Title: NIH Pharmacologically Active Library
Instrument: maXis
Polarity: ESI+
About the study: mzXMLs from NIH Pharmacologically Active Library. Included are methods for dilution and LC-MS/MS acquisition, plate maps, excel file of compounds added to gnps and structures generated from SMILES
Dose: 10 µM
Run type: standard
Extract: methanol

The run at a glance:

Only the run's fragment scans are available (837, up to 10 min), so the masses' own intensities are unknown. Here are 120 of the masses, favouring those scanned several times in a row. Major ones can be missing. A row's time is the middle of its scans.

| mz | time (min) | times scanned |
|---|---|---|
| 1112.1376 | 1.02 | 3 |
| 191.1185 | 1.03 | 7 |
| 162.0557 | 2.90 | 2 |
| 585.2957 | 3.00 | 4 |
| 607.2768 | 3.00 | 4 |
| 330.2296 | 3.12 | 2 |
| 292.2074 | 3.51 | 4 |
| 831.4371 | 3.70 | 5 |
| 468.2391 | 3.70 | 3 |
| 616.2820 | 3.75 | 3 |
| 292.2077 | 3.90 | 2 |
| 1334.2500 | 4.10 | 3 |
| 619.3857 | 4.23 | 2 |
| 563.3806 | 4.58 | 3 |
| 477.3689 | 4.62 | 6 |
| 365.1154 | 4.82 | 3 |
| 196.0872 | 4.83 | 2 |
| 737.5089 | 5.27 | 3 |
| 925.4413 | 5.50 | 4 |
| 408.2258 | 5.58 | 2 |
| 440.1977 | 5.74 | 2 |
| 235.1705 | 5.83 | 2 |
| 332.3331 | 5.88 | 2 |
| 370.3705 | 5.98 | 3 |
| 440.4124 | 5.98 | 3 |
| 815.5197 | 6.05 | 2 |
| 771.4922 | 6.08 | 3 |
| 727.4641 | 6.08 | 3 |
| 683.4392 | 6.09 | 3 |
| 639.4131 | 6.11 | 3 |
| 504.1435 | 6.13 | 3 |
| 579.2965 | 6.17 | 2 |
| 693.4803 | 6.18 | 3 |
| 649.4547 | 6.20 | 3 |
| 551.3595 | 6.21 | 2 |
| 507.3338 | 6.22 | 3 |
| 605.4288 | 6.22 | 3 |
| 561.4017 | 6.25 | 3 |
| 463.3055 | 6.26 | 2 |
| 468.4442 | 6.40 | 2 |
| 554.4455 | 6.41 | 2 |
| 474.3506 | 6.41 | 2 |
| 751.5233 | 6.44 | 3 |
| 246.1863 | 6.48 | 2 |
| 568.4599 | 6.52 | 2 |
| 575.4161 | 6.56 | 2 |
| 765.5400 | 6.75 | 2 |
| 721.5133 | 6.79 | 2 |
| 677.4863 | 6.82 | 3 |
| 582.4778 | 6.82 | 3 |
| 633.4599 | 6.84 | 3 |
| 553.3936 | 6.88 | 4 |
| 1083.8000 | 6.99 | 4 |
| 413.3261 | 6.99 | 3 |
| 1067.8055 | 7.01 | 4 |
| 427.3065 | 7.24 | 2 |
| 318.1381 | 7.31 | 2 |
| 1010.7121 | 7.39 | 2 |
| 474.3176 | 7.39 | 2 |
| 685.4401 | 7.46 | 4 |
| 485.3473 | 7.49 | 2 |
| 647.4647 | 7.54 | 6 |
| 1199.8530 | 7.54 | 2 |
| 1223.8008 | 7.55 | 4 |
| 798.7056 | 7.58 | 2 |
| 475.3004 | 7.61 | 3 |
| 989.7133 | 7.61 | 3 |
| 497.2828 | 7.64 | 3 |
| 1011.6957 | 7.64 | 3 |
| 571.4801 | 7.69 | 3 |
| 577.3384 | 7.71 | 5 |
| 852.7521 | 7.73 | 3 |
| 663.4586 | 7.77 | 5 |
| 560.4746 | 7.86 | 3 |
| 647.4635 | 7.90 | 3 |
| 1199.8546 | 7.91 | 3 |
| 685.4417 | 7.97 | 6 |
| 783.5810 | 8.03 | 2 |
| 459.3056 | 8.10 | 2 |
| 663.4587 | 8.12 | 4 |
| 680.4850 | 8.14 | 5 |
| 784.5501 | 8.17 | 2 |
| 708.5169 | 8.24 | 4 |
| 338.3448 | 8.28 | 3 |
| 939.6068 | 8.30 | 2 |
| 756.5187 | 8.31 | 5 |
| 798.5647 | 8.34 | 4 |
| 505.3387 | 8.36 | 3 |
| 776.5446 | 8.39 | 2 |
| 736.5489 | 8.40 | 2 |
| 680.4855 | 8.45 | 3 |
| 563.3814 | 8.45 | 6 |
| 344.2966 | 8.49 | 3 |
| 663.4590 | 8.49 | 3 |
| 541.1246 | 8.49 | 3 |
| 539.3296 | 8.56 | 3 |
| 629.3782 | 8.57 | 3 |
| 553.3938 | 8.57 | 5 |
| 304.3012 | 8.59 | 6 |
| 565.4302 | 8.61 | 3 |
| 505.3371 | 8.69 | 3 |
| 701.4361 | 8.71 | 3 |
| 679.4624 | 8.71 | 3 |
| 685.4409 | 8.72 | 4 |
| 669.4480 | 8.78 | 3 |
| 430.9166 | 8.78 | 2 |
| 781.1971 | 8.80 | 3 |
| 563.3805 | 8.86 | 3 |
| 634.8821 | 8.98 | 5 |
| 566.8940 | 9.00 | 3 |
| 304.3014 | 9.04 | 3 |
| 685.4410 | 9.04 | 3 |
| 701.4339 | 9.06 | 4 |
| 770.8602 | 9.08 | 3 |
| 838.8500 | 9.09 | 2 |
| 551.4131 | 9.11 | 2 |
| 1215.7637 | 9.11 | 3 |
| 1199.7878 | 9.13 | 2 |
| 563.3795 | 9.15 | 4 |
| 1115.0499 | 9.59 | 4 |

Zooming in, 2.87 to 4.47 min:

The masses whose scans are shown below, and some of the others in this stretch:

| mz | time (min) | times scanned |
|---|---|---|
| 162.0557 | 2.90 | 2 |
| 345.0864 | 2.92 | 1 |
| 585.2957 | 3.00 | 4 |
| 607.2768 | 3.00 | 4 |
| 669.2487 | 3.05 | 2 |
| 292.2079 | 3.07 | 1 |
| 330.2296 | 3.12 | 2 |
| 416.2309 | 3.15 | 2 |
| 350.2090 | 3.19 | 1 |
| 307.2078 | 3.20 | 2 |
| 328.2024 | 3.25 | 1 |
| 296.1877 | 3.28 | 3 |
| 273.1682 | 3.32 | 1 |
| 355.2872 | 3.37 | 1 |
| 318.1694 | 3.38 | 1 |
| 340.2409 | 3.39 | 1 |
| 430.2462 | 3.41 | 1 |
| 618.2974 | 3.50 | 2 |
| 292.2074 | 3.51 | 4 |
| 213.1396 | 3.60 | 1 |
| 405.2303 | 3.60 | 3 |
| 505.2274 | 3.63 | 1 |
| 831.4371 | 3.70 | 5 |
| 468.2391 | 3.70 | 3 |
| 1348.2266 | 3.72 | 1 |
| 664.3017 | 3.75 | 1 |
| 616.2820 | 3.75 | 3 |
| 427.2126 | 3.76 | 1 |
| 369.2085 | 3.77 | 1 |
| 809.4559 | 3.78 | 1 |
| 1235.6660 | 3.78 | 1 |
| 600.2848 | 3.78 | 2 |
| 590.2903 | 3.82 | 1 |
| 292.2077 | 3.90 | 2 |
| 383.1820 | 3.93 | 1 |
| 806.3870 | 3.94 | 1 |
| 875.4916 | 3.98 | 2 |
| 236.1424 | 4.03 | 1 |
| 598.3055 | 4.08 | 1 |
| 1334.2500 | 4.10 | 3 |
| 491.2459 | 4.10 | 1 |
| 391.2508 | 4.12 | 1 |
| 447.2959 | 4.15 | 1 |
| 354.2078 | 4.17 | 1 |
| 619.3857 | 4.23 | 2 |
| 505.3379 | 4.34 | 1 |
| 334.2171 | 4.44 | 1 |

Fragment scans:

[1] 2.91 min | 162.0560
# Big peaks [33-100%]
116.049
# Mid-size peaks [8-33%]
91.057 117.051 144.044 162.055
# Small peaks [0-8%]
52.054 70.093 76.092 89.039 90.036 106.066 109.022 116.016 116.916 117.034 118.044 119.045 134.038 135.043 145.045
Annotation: Ion C9H8NO2+, likely [M+H]+ of C9H7NO2; structure open. (p = 0.94).
Fragment ions:
- 162.055: C9H8NO2+ (precursor)
- 144.044: C9H6NO+ loss of H2O
- 117.034: C8H5O+ loss of CH3NO
- 116.049: C8H6N+ loss of CH2O2
- 106.066: C7H8N+ loss of C2O2
- 89.039: C7H5+ loss of C2H3NO2
Chance of each structure for C9H7NO2 [M+H]+:
- 2,8-Quinolinediol, O=c1ccc2cccc(O)c2[nH]1 (0.27)
- 3-hydroxy-1H-quinolin-2-one, O=c1[nH]c2ccccc2cc1O (0.08)
- 2,4-Quinolinediol, Oc1cc(O)c2ccccc2n1 (0.05)
- not listed (0.60)

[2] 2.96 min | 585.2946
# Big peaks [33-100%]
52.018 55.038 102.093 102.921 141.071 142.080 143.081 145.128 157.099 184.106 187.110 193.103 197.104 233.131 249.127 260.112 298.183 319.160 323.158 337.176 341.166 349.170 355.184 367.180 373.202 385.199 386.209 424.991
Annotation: [M+H]+ of C29H44O12; a weak lead is Ouabain, CC1OC(OC2CC(O)C3(CO)C4C(O)CC5(C)C(C6=CC(=O)OC6)CCC5(O)C4CCC3(O)C2)C(O)C(O)C1O or something close to it. Much of the strong signal is not assigned to this ion.

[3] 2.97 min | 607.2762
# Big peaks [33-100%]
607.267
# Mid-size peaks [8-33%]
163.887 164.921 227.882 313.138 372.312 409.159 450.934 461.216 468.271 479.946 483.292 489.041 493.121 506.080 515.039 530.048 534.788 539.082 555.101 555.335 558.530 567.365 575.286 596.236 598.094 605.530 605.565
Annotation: Elutes with scan 2, and the two masses fit one molecule, C29H44O12, as [M+H]+ there and [M+Na]+ here. The ion is then C29H44NaO12+.

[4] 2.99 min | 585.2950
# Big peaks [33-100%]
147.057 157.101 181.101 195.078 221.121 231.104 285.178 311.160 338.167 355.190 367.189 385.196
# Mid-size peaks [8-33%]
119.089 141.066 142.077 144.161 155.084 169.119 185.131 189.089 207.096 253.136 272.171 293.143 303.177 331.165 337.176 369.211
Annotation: Tentative composition C29H45O12+. A better scan would help confirm this. Much of the strong signal is not assigned to this ion.

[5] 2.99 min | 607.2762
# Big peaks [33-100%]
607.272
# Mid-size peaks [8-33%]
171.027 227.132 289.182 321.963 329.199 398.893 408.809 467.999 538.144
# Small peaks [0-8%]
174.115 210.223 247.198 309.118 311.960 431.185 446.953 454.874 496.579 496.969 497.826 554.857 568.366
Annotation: Appears at about the same time as scan 2, and together they fit one molecule, C29H44O12, as [M+H]+ there and [M+Na]+ here. The ion is then C29H44NaO12+.

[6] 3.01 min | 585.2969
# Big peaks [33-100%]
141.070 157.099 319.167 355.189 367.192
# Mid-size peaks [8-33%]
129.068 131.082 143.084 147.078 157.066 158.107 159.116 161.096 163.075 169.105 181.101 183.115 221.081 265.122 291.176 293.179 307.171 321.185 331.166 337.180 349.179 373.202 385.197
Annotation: Tentative composition C29H45O12+. (p = 0.55).
Fragment ions:
- 367.192: C16H31O9+
- 321.185: C22H25O2+
- 319.167: C22H23O2+
- 265.122: C18H17O2+
- 221.081: C12H13O4+
- 183.115: C14H15+
- 181.101: C14H13+
- 163.075: C10H11O2+
- 161.096: C11H13O+
- 159.116: C12H15+
- 157.066: C11H9O+
- 143.084: C11H11+
- 141.070: C11H9+
- 129.068: C10H9+

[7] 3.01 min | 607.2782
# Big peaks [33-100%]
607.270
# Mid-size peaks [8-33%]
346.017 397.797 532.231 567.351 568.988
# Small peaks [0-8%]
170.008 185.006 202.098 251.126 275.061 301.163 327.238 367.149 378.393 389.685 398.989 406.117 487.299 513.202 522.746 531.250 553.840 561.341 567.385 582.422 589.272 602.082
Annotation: Comes out with scan 2, and the two masses fit one molecule, C29H44O12, as [M+H]+ there and [M+Na]+ here. So this ion is probably C29H44NaO12+.

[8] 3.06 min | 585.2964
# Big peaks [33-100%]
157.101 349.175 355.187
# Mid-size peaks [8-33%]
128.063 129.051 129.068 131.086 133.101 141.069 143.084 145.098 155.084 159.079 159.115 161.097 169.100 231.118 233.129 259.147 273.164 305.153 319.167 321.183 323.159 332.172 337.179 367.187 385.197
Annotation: [M+H]+ of C29H44O12; a weak lead is Ouabain, CC1OC(OC2CC(O)C3(CO)C4C(O)CC5(C)C(C6=CC(=O)OC6)CCC5(O)C4CCC3(O)C2)C(O)C(O)C1O or something close to it. (p = 0.61).
Fragment ions:
- 321.183: C22H25O2+
- 319.167: C22H23O2+
- 305.153: C21H21O2+
- 273.164: C21H21+
- 259.147: C20H19+
- 233.129: C18H17+
- 231.118: C18H15+
- 169.100: C13H13+
- 161.097: C11H13O+
- 159.115: C12H15+
- 159.079: C11H11O+
- 157.101: C12H13+
- 155.084: C12H11+
- 143.084: C11H11+
- 141.069: C11H9+
- 133.101: C10H13+
- 131.086: C10H11+

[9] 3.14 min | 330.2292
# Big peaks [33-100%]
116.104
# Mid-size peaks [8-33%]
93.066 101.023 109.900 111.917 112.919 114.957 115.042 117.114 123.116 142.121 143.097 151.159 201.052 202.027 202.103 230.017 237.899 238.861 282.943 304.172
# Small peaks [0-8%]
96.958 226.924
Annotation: The ion is C17H32NO5+. A better scan would help confirm this. Much of the strong signal is not assigned to this ion.

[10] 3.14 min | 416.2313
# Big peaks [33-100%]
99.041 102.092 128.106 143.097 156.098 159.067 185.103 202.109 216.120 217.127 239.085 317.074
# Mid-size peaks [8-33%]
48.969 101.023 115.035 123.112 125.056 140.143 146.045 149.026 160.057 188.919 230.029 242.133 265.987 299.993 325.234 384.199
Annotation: Ion C20H34NO8+, likely [M+H]+ of C20H33NO8; structure open. A better scan would help confirm this. (p = 0.89).
Fragment ions:
- 384.199: C19H30NO7+ loss of CH4O
- 325.234: C19H33O4+ loss of CHNO4
- 230.029: C8H8NO7+
- 216.120: C10H18NO4+
- 202.109: C9H16NO4+
- 146.045: C5H8NO4+
- 140.143: C9H18N+
- 128.106: C7H14NO+
- 102.092: C5H12NO+
- 101.023: C4H5O3+
Chance of each structure for C20H33NO8 [M+H]+:
- COC(=O)CCC(=O)OCCN1C(C)(C)CC(OC(=O)CCC(=O)O)CC1(C)C (in silico) (0.14)
- not listed (0.86)

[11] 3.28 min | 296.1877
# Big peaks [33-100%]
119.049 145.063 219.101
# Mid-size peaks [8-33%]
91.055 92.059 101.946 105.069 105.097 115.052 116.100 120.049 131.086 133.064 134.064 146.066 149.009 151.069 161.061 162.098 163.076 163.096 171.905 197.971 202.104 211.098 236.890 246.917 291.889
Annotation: Tentative composition C16H26NO4+. (p = 0.66).
Fragment ions:
- 219.101: C13H15O3+
- 211.098: C11H15O4+ loss of C5H11N
- 163.096: C7H15O4+
- 163.076: C10H11O2+
- 161.061: C10H9O2+
- 145.063: C10H9O+
- 133.064: C9H9O+
- 131.086: C10H11+
- 119.049: C8H7O+
- 115.052: C9H7+
- 105.069: C8H9+
- 91.055: C7H7+
Chance of each structure for C16H25NO4 [M+H]+:
- CCOc1cc2c(cc1OCC)C(C(CO)CO)NCC2 (0.10)
- not listed (0.90)

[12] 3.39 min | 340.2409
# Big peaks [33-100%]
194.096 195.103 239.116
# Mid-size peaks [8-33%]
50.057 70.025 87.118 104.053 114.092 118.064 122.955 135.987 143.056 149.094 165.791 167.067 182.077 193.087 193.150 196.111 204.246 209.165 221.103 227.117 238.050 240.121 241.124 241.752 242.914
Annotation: Tentatively disopyramide, CC(C)N(CCC(C(N)=O)(c1ccccc1)c1ccccn1)C(C)C (C21H29N3O, [M+H]+). (p = 0.61). Class: Pyridines and derivatives.
Fragment ions:
- 239.116: C15H15N2O+
- 227.117: C14H15N2O+
- 209.165: C12H21N2O+
- 196.111: C14H14N+
- 194.096: C14H12N+
- 118.064: C8H8N+
- 114.092: C6H12NO+
- 87.118: C6H15+
Chance of each structure for C21H29N3O [M+H]+:
- disopyramide, CC(C)N(CCC(C(N)=O)(c1ccccc1)c1ccccn1)C(C)C (0.61)
- 4-(dipropylamino)-2-phenyl-2-pyridin-2-ylbutanamide, CCCN(CCC)CCC(C(N)=O)(c1ccccc1)c1ccccn1 (0.12)
- not listed (0.27)

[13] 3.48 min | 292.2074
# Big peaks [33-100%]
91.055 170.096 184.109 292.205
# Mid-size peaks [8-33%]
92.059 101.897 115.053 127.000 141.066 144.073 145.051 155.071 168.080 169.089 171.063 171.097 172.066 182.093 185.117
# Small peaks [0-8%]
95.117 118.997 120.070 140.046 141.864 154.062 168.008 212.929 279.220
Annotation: Tentative composition C21H26N+. (p = 0.85).
Fragment ions:
- 292.205: C21H26N+ (precursor)
- 184.109: C13H14N+
- 170.096: C12H12N+
- 168.080: C12H10N+
- 115.053: C9H7+
- 91.055: C7H7+

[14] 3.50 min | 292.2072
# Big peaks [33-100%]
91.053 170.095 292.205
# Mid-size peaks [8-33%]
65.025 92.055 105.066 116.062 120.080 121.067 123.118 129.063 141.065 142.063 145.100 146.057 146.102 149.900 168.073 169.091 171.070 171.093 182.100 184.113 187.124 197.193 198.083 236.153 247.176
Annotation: Tentative composition C21H26N+. A better scan would help confirm this. Much of the strong signal is not assigned to this ion.

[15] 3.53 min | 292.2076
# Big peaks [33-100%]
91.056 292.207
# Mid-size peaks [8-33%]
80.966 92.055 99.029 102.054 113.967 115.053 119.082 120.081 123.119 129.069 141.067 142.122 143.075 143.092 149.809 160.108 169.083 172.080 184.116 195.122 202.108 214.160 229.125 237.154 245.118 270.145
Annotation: Tentative composition C21H26N+. A better scan would help confirm this. Much of the strong signal is not assigned to this ion.

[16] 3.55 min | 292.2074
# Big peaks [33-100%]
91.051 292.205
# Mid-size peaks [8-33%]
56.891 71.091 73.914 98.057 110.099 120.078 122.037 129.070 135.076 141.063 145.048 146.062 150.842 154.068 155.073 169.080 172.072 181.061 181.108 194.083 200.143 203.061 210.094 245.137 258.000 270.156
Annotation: Tentative composition C21H26N+. A better scan would help confirm this. Much of the strong signal is not assigned to this ion.

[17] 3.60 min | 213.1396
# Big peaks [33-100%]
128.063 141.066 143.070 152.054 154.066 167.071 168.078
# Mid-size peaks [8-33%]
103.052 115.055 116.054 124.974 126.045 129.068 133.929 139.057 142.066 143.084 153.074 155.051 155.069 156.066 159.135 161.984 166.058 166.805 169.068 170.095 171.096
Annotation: Likely 1-(1-Naphthyl)piperazine, c1ccc2c(N3CCNCC3)cccc2c1 or a close isomer (C14H16N2, [M+H]+). Much of the strong signal is not assigned to this ion.

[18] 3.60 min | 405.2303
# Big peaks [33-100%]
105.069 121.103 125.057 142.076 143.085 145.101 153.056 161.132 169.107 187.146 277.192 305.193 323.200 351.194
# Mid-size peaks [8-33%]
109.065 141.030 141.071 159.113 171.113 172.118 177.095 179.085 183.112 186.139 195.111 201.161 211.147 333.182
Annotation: [M+H-H2O]+ of C24H30N4O3; a weak lead is CNC(=O)c1ccc2c(c1)CCOC2CCN1CCN(c2ccc(C(N)=O)cc2)CC1 or something close to it. (p = 0.58).
Fragment ions:
- 323.200: C22H27O2+ loss of C2H2N4
- 305.193: C16H25N4O2+
- 211.147: C16H19+
- 195.111: C10H15N2O2+
- 183.112: C9H15N2O2+
- 179.085: C14H11+
- 171.113: C8H15N2O2+
- 169.107: C7H13N4O+
- 161.132: C12H17+
- 159.113: C7H15N2O2+
- 145.101: C11H13+
- 143.085: C11H11+
- 141.071: C11H9+
- 109.065: C7H9O+
- 105.069: C8H9+
Chance of each structure for C24H30N4O3 [M+H-H2O]+:
- CNC(=O)c1ccc2c(c1)CCOC2CCN1CCN(c2ccc(C(N)=O)cc2)CC1 (0.14)
- not listed (0.86)

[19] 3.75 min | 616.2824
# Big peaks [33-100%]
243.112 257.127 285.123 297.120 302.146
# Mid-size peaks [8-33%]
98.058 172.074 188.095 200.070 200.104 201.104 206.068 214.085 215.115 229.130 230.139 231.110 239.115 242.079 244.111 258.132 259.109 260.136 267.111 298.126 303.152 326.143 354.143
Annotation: Tentative composition C33H38N5O7+. A better scan would help confirm this. (p = 0.62).
Fragment ions:
- 326.143: C13H20N5O5+
- 285.123: C16H17N2O3+
- 257.127: C15H17N2O2+
- 243.112: C14H15N2O2+
- 229.130: C9H17N4O3+
- 214.085: C13H12NO2+
- 201.104: C12H13N2O+
- 200.070: C12H10NO2+
Chance of each structure for C33H37N5O7 [M+H]+:
- CN1CC(C(=O)NC2(C)OC3(O)C4CCCN4C(=O)C(Cc4ccccc4)N3C2=O)CC2c3cccc(NC=O)c3C(=O)CC21 (0.17)
- CN1CC(O)(C(=O)NC2(C)OC3(O)C4CCCN4C(=O)C(Cc4ccccc4)N3C2=O)C(O)C2=C3C=CC=C4NC=C(CC21)C43 (0.12)
- not listed (0.71)

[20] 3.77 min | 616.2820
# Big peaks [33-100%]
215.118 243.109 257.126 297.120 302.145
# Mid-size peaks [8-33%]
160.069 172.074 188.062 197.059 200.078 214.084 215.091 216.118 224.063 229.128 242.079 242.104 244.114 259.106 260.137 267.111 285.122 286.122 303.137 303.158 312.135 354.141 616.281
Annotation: Tentative composition C33H38N5O7+. A better scan would help confirm this. (p = 0.65).
Fragment ions:
- 616.281: C33H38N5O7+ (precursor)
- 303.137: C21H19O2+
- 302.145: C11H20N5O5+
- 286.122: C20H16NO+
- 285.122: C16H17N2O3+
- 259.106: C14H15N2O3+
- 243.109: C9H15N4O4+
- 229.128: C9H17N4O3+
- 215.118: C13H15N2O+
- 197.059: C13H9O2+
- 172.074: C11H10NO+
Chance of each structure for C33H37N5O7 [M+H]+:
- CN1CC(C(=O)NC2(C)OC3(O)C4CCCN4C(=O)C(Cc4ccccc4)N3C2=O)CC2c3cccc(NC=O)c3C(=O)CC21 (0.20)
- CN1CC(O)(C(=O)NC2(C)OC3(O)C4CCCN4C(=O)C(Cc4ccccc4)N3C2=O)C(O)C2=C3C=CC=C4NC=C(CC21)C43 (0.14)
- not listed (0.66)

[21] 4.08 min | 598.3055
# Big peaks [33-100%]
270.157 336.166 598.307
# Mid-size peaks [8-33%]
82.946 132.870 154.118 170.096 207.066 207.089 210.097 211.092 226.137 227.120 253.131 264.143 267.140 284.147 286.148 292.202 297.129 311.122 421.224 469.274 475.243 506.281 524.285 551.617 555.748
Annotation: Likely CCC1(NC(=O)C2CC3c4cccc5[nH]cc(c45)CC3N(C)C2)OC2(O)C3CCCN3C(=O)C(Cc3ccccc3)N2C1=O or a close isomer (C34H39N5O5, [M+H]+). (p = 0.72).
Fragment ions:
- 598.307: C34H40N5O5+ (precursor)
- 506.281: C33H36N3O2+ loss of CH4N2O3
- 297.129: C22H17O+
- 286.148: C11H20N5O4+
- 264.143: C12H18N5O2+
- 227.120: C14H15N2O+
- 226.137: C7H20N3O5+
- 210.097: C8H12N5O2+
- 170.096: C12H12N+

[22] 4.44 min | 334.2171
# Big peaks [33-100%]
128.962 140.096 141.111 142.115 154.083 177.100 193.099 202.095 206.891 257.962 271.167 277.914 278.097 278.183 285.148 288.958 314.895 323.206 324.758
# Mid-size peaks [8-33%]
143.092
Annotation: Tentative composition C23H28NO+. A better scan would help confirm this. Much of the strong signal is not assigned to this ion.

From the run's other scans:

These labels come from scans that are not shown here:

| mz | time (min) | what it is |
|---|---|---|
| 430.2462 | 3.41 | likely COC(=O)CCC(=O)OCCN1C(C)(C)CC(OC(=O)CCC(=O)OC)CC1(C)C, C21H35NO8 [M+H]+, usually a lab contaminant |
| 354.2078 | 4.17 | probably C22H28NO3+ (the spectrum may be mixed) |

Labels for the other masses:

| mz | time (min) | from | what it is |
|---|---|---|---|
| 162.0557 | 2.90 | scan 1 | probably C9H7NO2 [M+H]+ |
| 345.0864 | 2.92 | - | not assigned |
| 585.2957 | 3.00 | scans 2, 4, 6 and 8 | tentatively Ouabain or an isomer, C29H44O12 [M+H]+ (the spectrum may be mixed) |
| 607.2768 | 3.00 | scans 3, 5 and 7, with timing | probably [M+Na]+ of the molecule that gives 585.2957 (tentatively Ouabain or an isomer) |
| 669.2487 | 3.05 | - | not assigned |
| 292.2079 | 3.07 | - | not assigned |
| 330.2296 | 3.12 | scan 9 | probably C17H32NO5+ (the spectrum may be mixed) |
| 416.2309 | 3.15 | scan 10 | probably C20H33NO8 [M+H]+ |
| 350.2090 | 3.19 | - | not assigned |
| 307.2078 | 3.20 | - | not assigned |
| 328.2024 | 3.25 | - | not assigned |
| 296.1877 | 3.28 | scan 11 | tentatively C16H26NO4+ |
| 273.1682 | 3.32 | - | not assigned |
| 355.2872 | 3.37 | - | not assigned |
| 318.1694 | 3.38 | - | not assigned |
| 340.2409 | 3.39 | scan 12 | tentatively disopyramide, C21H29N3O [M+H]+ |
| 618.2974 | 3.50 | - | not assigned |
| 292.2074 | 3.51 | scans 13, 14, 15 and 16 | tentatively C21H26N+ |
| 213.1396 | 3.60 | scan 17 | likely 1-(1-Naphthyl)piperazine or an isomer, C14H16N2 [M+H]+ (the spectrum may be mixed) |
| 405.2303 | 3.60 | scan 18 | tentatively CNC(=O)c1ccc2c(c1)CCOC2CCN1CCN(c2ccc(C(N)=O)cc2)CC1 or an isomer, C24H30N4O3 [M+H-H2O]+ |
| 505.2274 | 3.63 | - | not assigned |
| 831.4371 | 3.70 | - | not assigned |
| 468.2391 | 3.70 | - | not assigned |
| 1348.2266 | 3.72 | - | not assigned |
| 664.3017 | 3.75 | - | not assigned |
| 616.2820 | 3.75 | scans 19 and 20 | tentatively C33H38N5O7+ |
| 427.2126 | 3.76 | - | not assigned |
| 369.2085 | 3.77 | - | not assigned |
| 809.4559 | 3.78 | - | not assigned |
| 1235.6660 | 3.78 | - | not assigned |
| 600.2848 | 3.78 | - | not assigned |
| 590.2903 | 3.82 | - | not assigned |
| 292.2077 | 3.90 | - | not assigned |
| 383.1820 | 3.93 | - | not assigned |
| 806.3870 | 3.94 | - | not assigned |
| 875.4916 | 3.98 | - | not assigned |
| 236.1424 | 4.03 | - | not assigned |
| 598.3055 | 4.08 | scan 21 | likely CCC1(NC(=O)C2CC3c4cccc5[nH]cc(c45)CC3N(C)C2)OC2(O)C3CCCN3C(=O)C(Cc3ccccc3)N2C1=O or an isomer, C34H39N5O5 [M+H]+ |
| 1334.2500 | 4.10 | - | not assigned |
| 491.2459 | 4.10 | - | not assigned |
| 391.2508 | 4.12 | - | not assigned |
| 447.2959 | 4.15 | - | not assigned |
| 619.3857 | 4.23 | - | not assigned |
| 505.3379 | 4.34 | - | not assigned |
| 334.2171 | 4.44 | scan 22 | tentatively C23H28NO+ (the spectrum may be mixed) |

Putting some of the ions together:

- At 3.00 min, 2 masses probably come from one molecule, tentatively Ouabain or an isomer (C29H44O12): 585.2957 [M+H]+ and 607.2768 [M+Na]+.